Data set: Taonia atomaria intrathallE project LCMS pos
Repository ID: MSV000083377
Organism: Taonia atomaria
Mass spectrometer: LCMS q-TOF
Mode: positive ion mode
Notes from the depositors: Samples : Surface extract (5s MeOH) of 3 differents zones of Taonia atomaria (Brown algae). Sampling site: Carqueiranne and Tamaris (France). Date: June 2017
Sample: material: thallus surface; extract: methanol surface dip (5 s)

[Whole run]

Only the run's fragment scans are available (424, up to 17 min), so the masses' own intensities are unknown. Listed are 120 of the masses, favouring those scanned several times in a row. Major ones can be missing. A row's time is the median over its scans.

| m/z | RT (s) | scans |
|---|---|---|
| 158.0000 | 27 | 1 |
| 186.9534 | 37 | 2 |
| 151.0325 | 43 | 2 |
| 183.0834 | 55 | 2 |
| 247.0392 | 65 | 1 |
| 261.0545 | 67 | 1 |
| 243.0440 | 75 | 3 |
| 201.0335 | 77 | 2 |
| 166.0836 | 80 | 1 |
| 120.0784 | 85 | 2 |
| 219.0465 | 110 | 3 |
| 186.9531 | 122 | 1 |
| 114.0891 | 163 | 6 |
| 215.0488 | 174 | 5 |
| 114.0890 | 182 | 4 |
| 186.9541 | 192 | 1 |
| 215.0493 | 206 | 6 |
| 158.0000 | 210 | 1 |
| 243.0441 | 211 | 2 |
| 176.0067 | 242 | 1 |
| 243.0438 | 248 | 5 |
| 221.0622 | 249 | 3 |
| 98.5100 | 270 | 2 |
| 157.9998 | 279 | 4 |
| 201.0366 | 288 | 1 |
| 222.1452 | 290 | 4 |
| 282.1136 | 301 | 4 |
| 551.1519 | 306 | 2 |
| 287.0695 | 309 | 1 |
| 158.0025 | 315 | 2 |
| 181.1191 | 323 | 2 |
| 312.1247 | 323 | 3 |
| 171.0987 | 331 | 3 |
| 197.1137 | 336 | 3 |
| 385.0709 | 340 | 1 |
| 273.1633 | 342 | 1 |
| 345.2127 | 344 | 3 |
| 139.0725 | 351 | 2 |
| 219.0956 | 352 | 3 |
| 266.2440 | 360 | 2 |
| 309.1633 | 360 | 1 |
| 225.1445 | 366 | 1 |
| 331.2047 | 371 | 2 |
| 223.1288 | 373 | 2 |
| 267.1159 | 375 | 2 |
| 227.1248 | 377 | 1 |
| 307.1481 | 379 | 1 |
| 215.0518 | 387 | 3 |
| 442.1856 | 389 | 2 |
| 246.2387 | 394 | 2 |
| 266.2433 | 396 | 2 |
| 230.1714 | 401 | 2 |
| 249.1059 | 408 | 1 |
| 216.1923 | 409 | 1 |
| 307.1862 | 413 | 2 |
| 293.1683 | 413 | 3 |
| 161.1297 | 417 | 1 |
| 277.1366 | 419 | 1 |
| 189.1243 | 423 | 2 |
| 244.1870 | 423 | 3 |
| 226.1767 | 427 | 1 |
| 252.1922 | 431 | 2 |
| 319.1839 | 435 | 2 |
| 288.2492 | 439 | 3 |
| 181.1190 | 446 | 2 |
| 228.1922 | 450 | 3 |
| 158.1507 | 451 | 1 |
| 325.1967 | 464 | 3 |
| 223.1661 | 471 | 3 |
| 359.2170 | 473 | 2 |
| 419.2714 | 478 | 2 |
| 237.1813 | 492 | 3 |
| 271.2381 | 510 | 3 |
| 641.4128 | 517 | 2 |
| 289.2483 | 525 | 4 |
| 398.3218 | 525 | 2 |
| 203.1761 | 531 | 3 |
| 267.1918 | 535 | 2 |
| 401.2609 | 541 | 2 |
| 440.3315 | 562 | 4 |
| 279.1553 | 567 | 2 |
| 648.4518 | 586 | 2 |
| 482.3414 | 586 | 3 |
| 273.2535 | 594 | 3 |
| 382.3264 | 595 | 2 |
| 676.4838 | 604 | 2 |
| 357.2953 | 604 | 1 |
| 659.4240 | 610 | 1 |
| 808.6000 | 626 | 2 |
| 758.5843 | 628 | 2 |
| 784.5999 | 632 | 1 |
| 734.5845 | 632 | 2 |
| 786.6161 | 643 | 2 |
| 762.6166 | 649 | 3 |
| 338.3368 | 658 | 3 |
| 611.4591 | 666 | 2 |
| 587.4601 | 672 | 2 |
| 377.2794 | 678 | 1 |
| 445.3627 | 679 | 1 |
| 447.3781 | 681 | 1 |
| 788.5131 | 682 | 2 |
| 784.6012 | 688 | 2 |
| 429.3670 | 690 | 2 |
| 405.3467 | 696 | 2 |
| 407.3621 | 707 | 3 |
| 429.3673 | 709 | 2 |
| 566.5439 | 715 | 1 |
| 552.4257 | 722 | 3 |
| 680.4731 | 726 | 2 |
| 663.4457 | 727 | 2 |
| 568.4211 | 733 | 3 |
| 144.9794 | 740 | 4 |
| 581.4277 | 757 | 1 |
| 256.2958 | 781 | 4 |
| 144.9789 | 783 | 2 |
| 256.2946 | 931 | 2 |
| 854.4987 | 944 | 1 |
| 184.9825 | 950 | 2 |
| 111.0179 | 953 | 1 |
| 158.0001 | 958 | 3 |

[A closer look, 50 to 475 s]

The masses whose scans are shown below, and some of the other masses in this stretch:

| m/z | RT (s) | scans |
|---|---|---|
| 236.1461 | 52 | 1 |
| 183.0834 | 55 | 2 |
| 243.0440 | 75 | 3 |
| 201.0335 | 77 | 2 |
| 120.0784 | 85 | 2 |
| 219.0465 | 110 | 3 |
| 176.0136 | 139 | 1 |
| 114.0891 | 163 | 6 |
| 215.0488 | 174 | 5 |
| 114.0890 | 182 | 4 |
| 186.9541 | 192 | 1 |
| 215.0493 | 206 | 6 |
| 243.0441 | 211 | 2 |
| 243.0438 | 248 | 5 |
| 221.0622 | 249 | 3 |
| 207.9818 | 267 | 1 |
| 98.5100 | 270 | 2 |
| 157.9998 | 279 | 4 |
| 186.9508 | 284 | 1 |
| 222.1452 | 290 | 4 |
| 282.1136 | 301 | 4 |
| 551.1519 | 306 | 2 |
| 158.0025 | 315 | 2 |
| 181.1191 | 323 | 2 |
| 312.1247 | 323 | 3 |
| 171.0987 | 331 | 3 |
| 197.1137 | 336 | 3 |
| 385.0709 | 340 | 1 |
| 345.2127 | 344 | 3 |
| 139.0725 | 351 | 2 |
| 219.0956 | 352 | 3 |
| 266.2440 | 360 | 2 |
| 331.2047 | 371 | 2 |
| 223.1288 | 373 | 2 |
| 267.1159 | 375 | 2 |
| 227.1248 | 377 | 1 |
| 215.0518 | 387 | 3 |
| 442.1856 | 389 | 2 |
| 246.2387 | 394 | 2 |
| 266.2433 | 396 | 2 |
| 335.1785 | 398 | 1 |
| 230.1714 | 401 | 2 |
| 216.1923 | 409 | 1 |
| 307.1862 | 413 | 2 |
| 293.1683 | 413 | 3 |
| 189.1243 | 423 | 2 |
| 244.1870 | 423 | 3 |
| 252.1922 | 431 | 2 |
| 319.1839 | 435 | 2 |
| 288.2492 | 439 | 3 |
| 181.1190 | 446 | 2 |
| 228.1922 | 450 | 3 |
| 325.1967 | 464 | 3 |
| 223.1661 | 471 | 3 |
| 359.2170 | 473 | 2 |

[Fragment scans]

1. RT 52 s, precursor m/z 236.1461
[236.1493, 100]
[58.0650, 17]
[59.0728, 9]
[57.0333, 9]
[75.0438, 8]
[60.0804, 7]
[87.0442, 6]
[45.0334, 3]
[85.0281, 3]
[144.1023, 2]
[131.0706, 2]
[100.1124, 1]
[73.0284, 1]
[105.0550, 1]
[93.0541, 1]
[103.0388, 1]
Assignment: [M+H]+ of C10H21NO5, probably C[N+](C)(C)C(CCOCC(O)CO)C(=O)[O-].
Peaks: 45.0334 C2H5O+ | 57.0333 C3H5O+ | 58.0650 C3H8N+ | 60.0804 C3H10N+ protonated trimethylamine | 73.0284 C3H5O2+ | 75.0438 C3H7O2+ | 85.0281 C4H5O2+ | 87.0442 C4H7O2+ | 93.0541 C3H9O3+ | 100.1124 C6H14N+ | 103.0388 C4H7O3+ | 105.0550 C4H9O3+ (*COCC(O)CO) | 131.0706 C6H11O3+ | 144.1023 C7H14NO2+ (*CCC(C(=O)[O-])[N+](C)(C)C) | 236.1493 C10H22NO5+ precursor
Chance of each structure for C10H21NO5 [M+H]+: C[N+](C)(C)C(CCOCC(O)CO)C(=O)[O-] 0.76 | something else 0.24

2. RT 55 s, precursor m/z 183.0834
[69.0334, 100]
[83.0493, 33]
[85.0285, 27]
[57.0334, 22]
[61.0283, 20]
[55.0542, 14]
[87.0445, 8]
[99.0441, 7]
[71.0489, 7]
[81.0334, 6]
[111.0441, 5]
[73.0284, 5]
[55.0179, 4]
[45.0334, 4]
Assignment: Tentatively Mannitol, OCC(O)C(O)C(O)C(O)CO or a related isomer (C6H14O6, [M+H]+).
Peaks: 45.0334 C2H5O+ | 55.0179 C3H3O+ | 55.0542 C4H7+ | 57.0334 C3H5O+ | 61.0283 C2H5O2+ | 69.0334 C4H5O+ | 71.0489 C4H7O+ | 73.0284 C3H5O2+ | 81.0334 C5H5O+ | 83.0493 C5H7O+ | 85.0285 C4H5O2+ | 87.0445 C4H7O2+ | 99.0441 C5H7O2+ | 111.0441 C6H7O2+

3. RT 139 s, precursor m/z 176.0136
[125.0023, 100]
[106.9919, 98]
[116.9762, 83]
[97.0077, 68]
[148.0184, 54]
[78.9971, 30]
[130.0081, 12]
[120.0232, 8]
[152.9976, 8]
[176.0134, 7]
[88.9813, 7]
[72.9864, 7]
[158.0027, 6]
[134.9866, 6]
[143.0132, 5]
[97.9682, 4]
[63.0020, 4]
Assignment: Likely calcium adduct ion: CaC8H8O2+.

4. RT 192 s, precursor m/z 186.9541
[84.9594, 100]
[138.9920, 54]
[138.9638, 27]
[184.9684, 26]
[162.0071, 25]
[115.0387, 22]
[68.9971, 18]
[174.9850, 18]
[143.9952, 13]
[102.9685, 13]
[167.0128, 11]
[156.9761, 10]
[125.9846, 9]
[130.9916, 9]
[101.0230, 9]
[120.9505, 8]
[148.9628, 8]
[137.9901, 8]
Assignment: Likely calcium adduct ion: CaC8H3OS+.

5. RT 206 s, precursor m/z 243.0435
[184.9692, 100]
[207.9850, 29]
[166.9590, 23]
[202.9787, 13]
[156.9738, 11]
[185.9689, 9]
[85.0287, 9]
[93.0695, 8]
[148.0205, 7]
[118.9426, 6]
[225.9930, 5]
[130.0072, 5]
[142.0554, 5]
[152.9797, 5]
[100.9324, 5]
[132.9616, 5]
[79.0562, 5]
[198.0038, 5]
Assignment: Likely inorganic or metal-containing ion.

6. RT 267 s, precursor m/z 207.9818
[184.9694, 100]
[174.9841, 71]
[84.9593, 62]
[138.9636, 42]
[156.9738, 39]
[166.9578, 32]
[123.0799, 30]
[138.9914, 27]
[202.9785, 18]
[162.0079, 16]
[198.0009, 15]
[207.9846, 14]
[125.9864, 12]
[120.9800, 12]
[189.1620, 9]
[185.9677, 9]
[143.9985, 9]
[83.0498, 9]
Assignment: Likely inorganic or metal-containing ion.

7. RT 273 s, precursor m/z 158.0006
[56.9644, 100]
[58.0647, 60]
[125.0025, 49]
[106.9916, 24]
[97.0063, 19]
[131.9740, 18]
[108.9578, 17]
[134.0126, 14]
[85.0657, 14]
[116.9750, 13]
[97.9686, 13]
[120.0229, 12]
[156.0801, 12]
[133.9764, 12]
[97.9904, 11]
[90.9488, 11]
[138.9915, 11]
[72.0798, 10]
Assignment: Likely calcium adduct ion: CaC6H7ONa+.

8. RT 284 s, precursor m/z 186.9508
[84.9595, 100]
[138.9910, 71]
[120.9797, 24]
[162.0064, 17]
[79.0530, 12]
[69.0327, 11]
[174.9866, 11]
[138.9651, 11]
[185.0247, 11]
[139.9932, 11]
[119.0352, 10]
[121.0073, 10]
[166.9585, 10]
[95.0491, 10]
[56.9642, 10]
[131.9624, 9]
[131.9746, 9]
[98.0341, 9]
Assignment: Likely calcium adduct ion: CaC8H3OS+. This scan alone may not settle the call.

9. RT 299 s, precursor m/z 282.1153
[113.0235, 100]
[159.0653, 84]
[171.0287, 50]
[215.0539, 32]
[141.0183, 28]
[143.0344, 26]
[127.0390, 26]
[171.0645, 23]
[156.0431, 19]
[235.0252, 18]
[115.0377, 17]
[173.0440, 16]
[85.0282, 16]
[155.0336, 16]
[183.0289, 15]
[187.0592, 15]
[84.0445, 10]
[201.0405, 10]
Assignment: Tentative composition C10H20NO8+. This scan alone may not settle the call.
Peaks: 85.0282 C4H5O2+ | 113.0235 C5H5O3+ | 127.0390 C6H7O3+ | 141.0183 C6H5O4+ | 143.0344 C6H7O4+ | 155.0336 C7H7O4+ | 159.0653 C7H11O4+ | 171.0287 C7H7O5+ | 171.0645 C8H11O4+ | 173.0440 C7H9O5+ | 183.0289 C8H7O5+ | 187.0592 C8H11O5+

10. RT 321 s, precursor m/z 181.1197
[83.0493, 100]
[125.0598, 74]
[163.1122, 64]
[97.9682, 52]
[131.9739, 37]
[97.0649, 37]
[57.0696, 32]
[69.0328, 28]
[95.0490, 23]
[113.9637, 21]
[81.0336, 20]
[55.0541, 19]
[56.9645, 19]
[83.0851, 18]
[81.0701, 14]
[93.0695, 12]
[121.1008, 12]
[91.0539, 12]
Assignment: Likely formula C11H16O2 ([M+H]+, ion C11H17O2+).
Peaks: 55.0541 C4H7+ | 57.0696 C4H9+ | 69.0328 C4H5O+ | 81.0336 C5H5O+ | 81.0701 C6H9+ | 83.0493 C5H7O+ (loss of C6H10O) | 83.0851 C6H11+ (loss of C5H6O2) | 91.0539 C7H7+ (loss of C4H10O2) | 93.0695 C7H9+ (loss of C4H8O2) | 95.0490 C6H7O+ (loss of C5H10O) | 97.0649 C6H9O+ (loss of C5H8O) | 125.0598 C7H9O2+ (loss of C4H8) | 163.1122 C11H15O+ (loss of H2O)

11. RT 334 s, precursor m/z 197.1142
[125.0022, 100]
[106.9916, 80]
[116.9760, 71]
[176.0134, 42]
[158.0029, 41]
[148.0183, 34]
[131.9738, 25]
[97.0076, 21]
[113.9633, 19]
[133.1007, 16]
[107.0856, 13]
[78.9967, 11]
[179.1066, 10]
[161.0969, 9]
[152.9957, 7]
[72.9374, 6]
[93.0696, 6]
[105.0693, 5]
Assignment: Tentative composition C11H17O3+. This scan alone may not settle the call. Much of the strong signal is not assigned to this ion.

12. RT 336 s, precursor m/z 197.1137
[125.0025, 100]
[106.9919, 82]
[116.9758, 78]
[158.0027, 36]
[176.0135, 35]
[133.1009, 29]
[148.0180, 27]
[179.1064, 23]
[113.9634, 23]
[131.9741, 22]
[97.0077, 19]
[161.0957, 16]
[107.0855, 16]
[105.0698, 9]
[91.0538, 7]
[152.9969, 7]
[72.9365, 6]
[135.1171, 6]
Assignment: Tentative composition C11H17O3+. This scan alone may not settle the call. Much of the strong signal is not assigned to this ion.

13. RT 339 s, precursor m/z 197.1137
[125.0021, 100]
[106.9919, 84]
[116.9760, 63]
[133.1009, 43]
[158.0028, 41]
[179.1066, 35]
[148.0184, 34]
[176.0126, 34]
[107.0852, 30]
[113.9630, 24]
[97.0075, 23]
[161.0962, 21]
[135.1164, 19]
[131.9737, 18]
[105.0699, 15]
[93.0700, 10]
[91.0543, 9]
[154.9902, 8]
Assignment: Tentative composition C11H17O3+. This scan alone may not settle the call. Much of the strong signal is not assigned to this ion.

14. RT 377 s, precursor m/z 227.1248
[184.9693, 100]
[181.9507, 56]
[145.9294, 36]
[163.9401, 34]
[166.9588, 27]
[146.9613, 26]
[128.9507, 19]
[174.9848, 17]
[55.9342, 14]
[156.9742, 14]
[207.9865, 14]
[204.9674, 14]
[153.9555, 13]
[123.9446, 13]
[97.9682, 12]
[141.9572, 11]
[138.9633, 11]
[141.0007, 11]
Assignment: Tentative composition C10H20NaO4+. Much of the strong signal is not assigned to this ion.

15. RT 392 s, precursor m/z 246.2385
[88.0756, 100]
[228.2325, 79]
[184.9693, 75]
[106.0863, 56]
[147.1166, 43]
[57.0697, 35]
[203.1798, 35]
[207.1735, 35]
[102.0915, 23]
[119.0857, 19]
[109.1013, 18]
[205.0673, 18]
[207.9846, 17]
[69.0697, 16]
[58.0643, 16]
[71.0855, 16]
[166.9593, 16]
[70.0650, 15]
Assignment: Likely formula C14H31NO2 ([M+H]+, ion C14H32NO2+).
Peaks: 57.0697 C4H9+ | 58.0643 C3H8N+ | 69.0697 C5H9+ | 70.0650 C4H8N+ | 71.0855 C5H11+ | 88.0756 C4H10NO+ | 102.0915 C5H12NO+ | 106.0863 C4H12NO2+ | 109.1013 C8H13+ | 228.2325 C14H30NO+ (loss of H2O)

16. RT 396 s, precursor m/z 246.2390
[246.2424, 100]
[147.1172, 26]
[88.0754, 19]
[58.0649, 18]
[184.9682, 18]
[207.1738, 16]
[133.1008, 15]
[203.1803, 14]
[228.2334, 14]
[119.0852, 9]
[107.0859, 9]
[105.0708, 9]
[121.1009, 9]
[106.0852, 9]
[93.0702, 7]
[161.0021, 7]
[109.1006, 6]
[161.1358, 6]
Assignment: Tentative composition C14H32NO2+.

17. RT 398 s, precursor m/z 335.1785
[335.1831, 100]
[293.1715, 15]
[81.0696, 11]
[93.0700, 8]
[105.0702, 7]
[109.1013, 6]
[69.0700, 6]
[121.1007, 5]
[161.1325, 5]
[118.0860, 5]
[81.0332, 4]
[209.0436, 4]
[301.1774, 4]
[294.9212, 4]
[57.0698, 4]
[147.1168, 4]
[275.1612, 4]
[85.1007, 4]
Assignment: Tentative composition C17H28NaO5+. The call may need more than this one scan.
Peaks: 57.0698 C4H9+ | 69.0700 C5H9+ | 81.0332 C5H5O+ | 81.0696 C6H9+ | 85.1007 C6H13+ | 93.0700 C7H9+ | 105.0702 C8H9+ | 109.1013 C8H13+ | 147.1168 C11H15+ | 161.1325 C12H17+ | 275.1612 C15H24NaO3+ (loss of C2H4O2) | 293.1715 C15H26NaO4+ (loss of C2H2O) | 335.1831 C17H28NaO5+ precursor

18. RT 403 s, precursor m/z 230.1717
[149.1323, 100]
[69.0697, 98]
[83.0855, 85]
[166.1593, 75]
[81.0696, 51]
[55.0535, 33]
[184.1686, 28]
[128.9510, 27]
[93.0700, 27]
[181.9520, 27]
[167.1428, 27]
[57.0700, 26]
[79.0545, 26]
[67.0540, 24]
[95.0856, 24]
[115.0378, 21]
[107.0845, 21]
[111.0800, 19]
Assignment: Tentative composition C12H24NO3+.
Peaks: 55.0535 C4H7+ | 57.0700 C4H9+ | 67.0540 C5H7+ | 69.0697 C5H9+ | 79.0545 C6H7+ | 81.0696 C6H9+ | 83.0855 C6H11+ | 93.0700 C7H9+ | 95.0856 C7H11+ | 111.0800 C7H11O+ | 149.1323 C11H17+ | 166.1593 C11H20N+ (loss of CH2O2 + H2O) | 167.1428 C11H19O+ (loss of CH5NO2)

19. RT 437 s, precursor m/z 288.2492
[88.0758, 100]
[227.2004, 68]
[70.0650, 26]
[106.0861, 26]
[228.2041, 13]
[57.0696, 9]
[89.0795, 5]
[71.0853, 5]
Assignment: Tentatively Lauryl diethanolamide, CCCCCCCCCCCC(=O)N(CCO)CCO or a related isomer (C16H33NO3, [M+H]+).
Peaks: 57.0696 C4H9+ | 70.0650 C4H8N+ | 71.0853 C5H11+ | 88.0758 C4H10NO+ | 106.0861 C4H12NO2+ | 227.2004 C14H27O2+ (loss of C2H7NO)
Chance of each structure for C16H33NO3 [M+H]+: Lauryl diethanolamide, CCCCCCCCCCCC(=O)N(CCO)CCO 0.23 | something else 0.77

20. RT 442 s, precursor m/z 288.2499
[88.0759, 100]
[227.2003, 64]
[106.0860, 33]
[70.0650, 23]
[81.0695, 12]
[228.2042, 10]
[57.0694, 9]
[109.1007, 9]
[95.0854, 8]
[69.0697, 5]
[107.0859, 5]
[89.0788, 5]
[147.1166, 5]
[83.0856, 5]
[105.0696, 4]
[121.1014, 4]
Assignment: Tentatively Lauryl diethanolamide, CCCCCCCCCCCC(=O)N(CCO)CCO or a related isomer (C16H33NO3, [M+H]+).
Peaks: 57.0694 C4H9+ | 69.0697 C5H9+ | 70.0650 C4H8N+ | 81.0695 C6H9+ | 83.0856 C6H11+ | 88.0759 C4H10NO+ | 95.0854 C7H11+ | 105.0696 C8H9+ | 106.0860 C4H12NO2+ | 107.0859 C8H11+ | 109.1007 C8H13+ | 147.1166 C11H15+ | 227.2003 C14H27O2+ (loss of C2H7NO)
Chance of each structure for C16H33NO3 [M+H]+: Lauryl diethanolamide, CCCCCCCCCCCC(=O)N(CCO)CCO 0.23 | something else 0.77

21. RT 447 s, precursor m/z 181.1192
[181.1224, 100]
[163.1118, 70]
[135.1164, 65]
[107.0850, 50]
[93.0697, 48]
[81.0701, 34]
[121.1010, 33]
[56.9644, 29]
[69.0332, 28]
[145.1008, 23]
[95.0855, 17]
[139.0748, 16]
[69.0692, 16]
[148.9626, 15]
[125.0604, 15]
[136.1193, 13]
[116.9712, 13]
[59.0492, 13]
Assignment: Tentatively Dihydroactinidiolide, CC1(C)CCCC2(C)OC(=O)C=C12 (C11H16O2, [M+H]+). This scan alone may not settle the call.
Peaks: 59.0492 C3H7O+ | 69.0332 C4H5O+ | 69.0692 C5H9+ | 81.0701 C6H9+ | 93.0697 C7H9+ (loss of C4H8O2) | 95.0855 C7H11+ (loss of C4H6O2) | 107.0850 C8H11+ (loss of C3H6O2) | 125.0604 C7H9O2+ (loss of C4H8) | 135.1164 C10H15+ (loss of CH2O2) | 139.0748 C8H11O2+ (loss of C3H6) | 145.1008 C11H13+ (loss of 2 H2O) | 163.1118 C11H15O+ (loss of H2O) | 181.1224 C11H17O2+ precursor
Chance of each structure for C11H16O2 [M+H]+: Dihydroactinidiolide, CC1(C)CCCC2(C)OC(=O)C=C12 0.63 | something else 0.37

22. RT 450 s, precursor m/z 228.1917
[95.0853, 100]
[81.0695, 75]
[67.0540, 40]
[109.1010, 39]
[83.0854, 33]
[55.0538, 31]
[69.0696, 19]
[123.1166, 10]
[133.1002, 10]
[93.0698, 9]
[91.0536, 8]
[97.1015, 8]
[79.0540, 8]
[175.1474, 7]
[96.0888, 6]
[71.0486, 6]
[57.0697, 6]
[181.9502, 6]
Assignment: Tentative composition C13H26NO2+. This scan alone may not settle the call.
Peaks: 55.0538 C4H7+ | 57.0697 C4H9+ | 67.0540 C5H7+ | 69.0696 C5H9+ | 71.0486 C4H7O+ | 79.0540 C6H7+ | 81.0695 C6H9+ | 83.0854 C6H11+ | 91.0536 C7H7+ | 93.0698 C7H9+ | 95.0853 C7H11+ | 97.1015 C7H13+ | 109.1010 C8H13+ | 123.1166 C9H15+ | 175.1474 C13H19+ (loss of 2 H2O + NH3)

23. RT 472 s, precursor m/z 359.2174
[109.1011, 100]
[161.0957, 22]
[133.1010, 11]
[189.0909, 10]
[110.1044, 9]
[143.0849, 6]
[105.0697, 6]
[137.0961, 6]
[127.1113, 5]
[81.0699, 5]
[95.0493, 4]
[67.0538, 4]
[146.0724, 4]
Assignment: Likely formula C22H30O4 ([M+H]+, ion C22H31O4+).
Peaks: 67.0538 C5H7+ | 81.0699 C6H9+ | 95.0493 C6H7O+ | 105.0697 C8H9+ | 109.1011 C8H13+ | 127.1113 C8H15O+ | 133.1010 C10H13+ | 137.0961 C9H13O+ | 143.0849 C11H11+ | 161.0957 C11H13O+ | 189.0909 C12H13O2+

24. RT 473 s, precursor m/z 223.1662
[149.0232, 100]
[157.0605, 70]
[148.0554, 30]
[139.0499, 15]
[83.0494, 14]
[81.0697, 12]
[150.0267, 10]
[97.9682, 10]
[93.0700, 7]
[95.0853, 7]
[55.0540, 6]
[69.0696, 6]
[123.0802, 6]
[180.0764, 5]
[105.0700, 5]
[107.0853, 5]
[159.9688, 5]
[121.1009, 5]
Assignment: Tentative composition C14H23O2+. The call may need more than this one scan. Much of the strong signal is not assigned to this ion.

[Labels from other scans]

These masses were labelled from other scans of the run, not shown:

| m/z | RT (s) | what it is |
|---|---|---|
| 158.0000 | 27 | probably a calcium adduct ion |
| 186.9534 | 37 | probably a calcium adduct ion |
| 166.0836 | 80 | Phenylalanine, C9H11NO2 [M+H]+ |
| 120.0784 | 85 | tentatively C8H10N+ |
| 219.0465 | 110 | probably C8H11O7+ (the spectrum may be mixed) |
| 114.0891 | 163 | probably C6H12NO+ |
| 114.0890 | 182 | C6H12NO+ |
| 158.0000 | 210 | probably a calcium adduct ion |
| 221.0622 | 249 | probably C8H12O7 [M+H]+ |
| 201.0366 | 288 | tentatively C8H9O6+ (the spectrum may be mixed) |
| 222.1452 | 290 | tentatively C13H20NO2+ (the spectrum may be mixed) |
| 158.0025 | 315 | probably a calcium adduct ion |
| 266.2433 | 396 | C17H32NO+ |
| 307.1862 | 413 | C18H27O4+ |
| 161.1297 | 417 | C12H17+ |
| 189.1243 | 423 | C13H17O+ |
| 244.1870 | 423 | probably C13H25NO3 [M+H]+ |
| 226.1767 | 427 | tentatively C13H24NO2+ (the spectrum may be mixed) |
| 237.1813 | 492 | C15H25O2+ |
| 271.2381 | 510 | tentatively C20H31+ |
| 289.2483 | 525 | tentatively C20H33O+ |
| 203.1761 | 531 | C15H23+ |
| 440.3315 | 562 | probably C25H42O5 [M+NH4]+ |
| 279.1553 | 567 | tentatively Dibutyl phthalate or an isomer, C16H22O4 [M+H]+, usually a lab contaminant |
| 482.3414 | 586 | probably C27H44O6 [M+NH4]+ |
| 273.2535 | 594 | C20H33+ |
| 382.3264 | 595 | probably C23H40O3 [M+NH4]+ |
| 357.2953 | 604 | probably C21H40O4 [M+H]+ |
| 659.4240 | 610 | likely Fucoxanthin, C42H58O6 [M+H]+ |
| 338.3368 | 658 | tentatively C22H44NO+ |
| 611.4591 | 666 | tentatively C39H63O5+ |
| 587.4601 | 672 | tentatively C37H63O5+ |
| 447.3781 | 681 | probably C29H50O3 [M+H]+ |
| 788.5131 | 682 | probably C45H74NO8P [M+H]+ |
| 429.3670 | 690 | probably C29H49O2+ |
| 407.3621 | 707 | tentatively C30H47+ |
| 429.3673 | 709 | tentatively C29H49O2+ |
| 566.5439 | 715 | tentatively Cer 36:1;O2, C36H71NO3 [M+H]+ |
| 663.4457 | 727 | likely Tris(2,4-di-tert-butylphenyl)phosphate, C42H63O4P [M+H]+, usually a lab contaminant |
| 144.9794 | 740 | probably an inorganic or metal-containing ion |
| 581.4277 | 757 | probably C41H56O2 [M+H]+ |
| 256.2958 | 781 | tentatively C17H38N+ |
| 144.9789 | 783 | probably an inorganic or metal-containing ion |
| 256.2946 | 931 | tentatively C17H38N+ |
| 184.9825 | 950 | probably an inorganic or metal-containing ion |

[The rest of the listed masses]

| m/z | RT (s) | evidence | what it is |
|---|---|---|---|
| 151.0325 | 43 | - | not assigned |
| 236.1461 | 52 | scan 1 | likely C[N+](C)(C)C(CCOCC(O)CO)C(=O)[O-], C10H21NO5 [M+H]+ |
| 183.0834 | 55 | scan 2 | tentatively Mannitol or an isomer, C6H14O6 [M+H]+ |
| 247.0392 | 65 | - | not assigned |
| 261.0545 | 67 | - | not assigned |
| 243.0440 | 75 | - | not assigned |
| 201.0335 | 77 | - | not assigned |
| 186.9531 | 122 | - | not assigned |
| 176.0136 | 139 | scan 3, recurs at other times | probably a calcium adduct ion (perhaps background, or a peak's tail) |
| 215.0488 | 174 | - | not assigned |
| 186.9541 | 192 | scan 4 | probably a calcium adduct ion |
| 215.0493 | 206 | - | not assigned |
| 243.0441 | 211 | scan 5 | probably an inorganic or metal-containing ion |
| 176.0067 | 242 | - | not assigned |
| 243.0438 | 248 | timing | probably [M+Na]+ of the molecule that gives 221.0622 (C8H12O7) |
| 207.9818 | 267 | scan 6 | probably an inorganic or metal-containing ion |
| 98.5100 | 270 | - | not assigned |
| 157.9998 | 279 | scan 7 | probably a calcium adduct ion |
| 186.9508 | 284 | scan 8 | probably a calcium adduct ion |
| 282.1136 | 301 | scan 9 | tentatively C10H20NO8+ |
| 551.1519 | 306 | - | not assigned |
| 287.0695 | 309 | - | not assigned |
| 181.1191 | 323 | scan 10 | probably C11H16O2 [M+H]+ |
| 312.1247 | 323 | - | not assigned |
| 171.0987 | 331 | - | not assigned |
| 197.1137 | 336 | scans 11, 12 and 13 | tentatively C11H17O3+ (the spectrum may be mixed) |
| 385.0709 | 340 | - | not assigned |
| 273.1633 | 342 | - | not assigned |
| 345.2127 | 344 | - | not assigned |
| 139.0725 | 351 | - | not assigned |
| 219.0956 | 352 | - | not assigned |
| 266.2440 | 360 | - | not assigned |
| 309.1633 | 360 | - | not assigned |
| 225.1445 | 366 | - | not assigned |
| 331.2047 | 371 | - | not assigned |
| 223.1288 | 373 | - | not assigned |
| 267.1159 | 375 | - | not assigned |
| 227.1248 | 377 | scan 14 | tentatively C10H20NaO4+ (the spectrum may be mixed) |
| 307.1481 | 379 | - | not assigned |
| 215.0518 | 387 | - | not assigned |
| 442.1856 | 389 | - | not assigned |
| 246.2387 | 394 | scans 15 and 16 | probably C14H31NO2 [M+H]+ |
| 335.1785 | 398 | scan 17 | tentatively C17H28NaO5+ |
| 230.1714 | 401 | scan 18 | tentatively C12H24NO3+ |
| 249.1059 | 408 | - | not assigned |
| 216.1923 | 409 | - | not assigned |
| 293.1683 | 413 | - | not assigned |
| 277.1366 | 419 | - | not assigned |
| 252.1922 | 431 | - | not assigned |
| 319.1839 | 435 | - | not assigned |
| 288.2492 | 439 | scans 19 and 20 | tentatively Lauryl diethanolamide or an isomer, C16H33NO3 [M+H]+, usually a lab contaminant |
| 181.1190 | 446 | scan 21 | tentatively Dihydroactinidiolide, C11H16O2 [M+H]+ |
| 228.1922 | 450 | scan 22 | tentatively C13H26NO2+ |
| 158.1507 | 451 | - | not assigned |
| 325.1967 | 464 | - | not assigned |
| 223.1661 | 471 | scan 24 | tentatively C14H23O2+ (the spectrum may be mixed) |
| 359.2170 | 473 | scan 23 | probably C22H30O4 [M+H]+ |
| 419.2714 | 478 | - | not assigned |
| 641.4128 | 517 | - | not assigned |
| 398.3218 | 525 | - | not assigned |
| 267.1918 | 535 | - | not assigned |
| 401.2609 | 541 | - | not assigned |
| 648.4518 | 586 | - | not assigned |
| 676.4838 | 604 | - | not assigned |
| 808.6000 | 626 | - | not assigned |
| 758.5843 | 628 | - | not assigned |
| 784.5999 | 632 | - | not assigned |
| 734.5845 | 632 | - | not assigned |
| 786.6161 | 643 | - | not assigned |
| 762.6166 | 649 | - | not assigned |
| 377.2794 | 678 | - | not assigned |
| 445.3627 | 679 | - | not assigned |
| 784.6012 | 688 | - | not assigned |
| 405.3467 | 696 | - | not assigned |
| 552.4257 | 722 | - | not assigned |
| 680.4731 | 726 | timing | probably [M+NH4]+ of the molecule that gives 663.4457 (likely Tris(2,4-di-tert-butylphenyl)phosphate), usually a lab contaminant |
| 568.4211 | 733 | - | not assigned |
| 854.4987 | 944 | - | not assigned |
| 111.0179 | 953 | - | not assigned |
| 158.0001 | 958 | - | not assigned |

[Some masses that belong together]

- At 249 s, 2 masses probably come from one molecule, C8H12O7: 221.0622 [M+H]+ and 243.0438 [M+Na]+.
- At 727 s, 2 masses probably come from one molecule, likely Tris(2,4-di-tert-butylphenyl)phosphate (C42H63O4P), usually a lab contaminant: 663.4457 [M+H]+ and 680.4731 [M+NH4]+.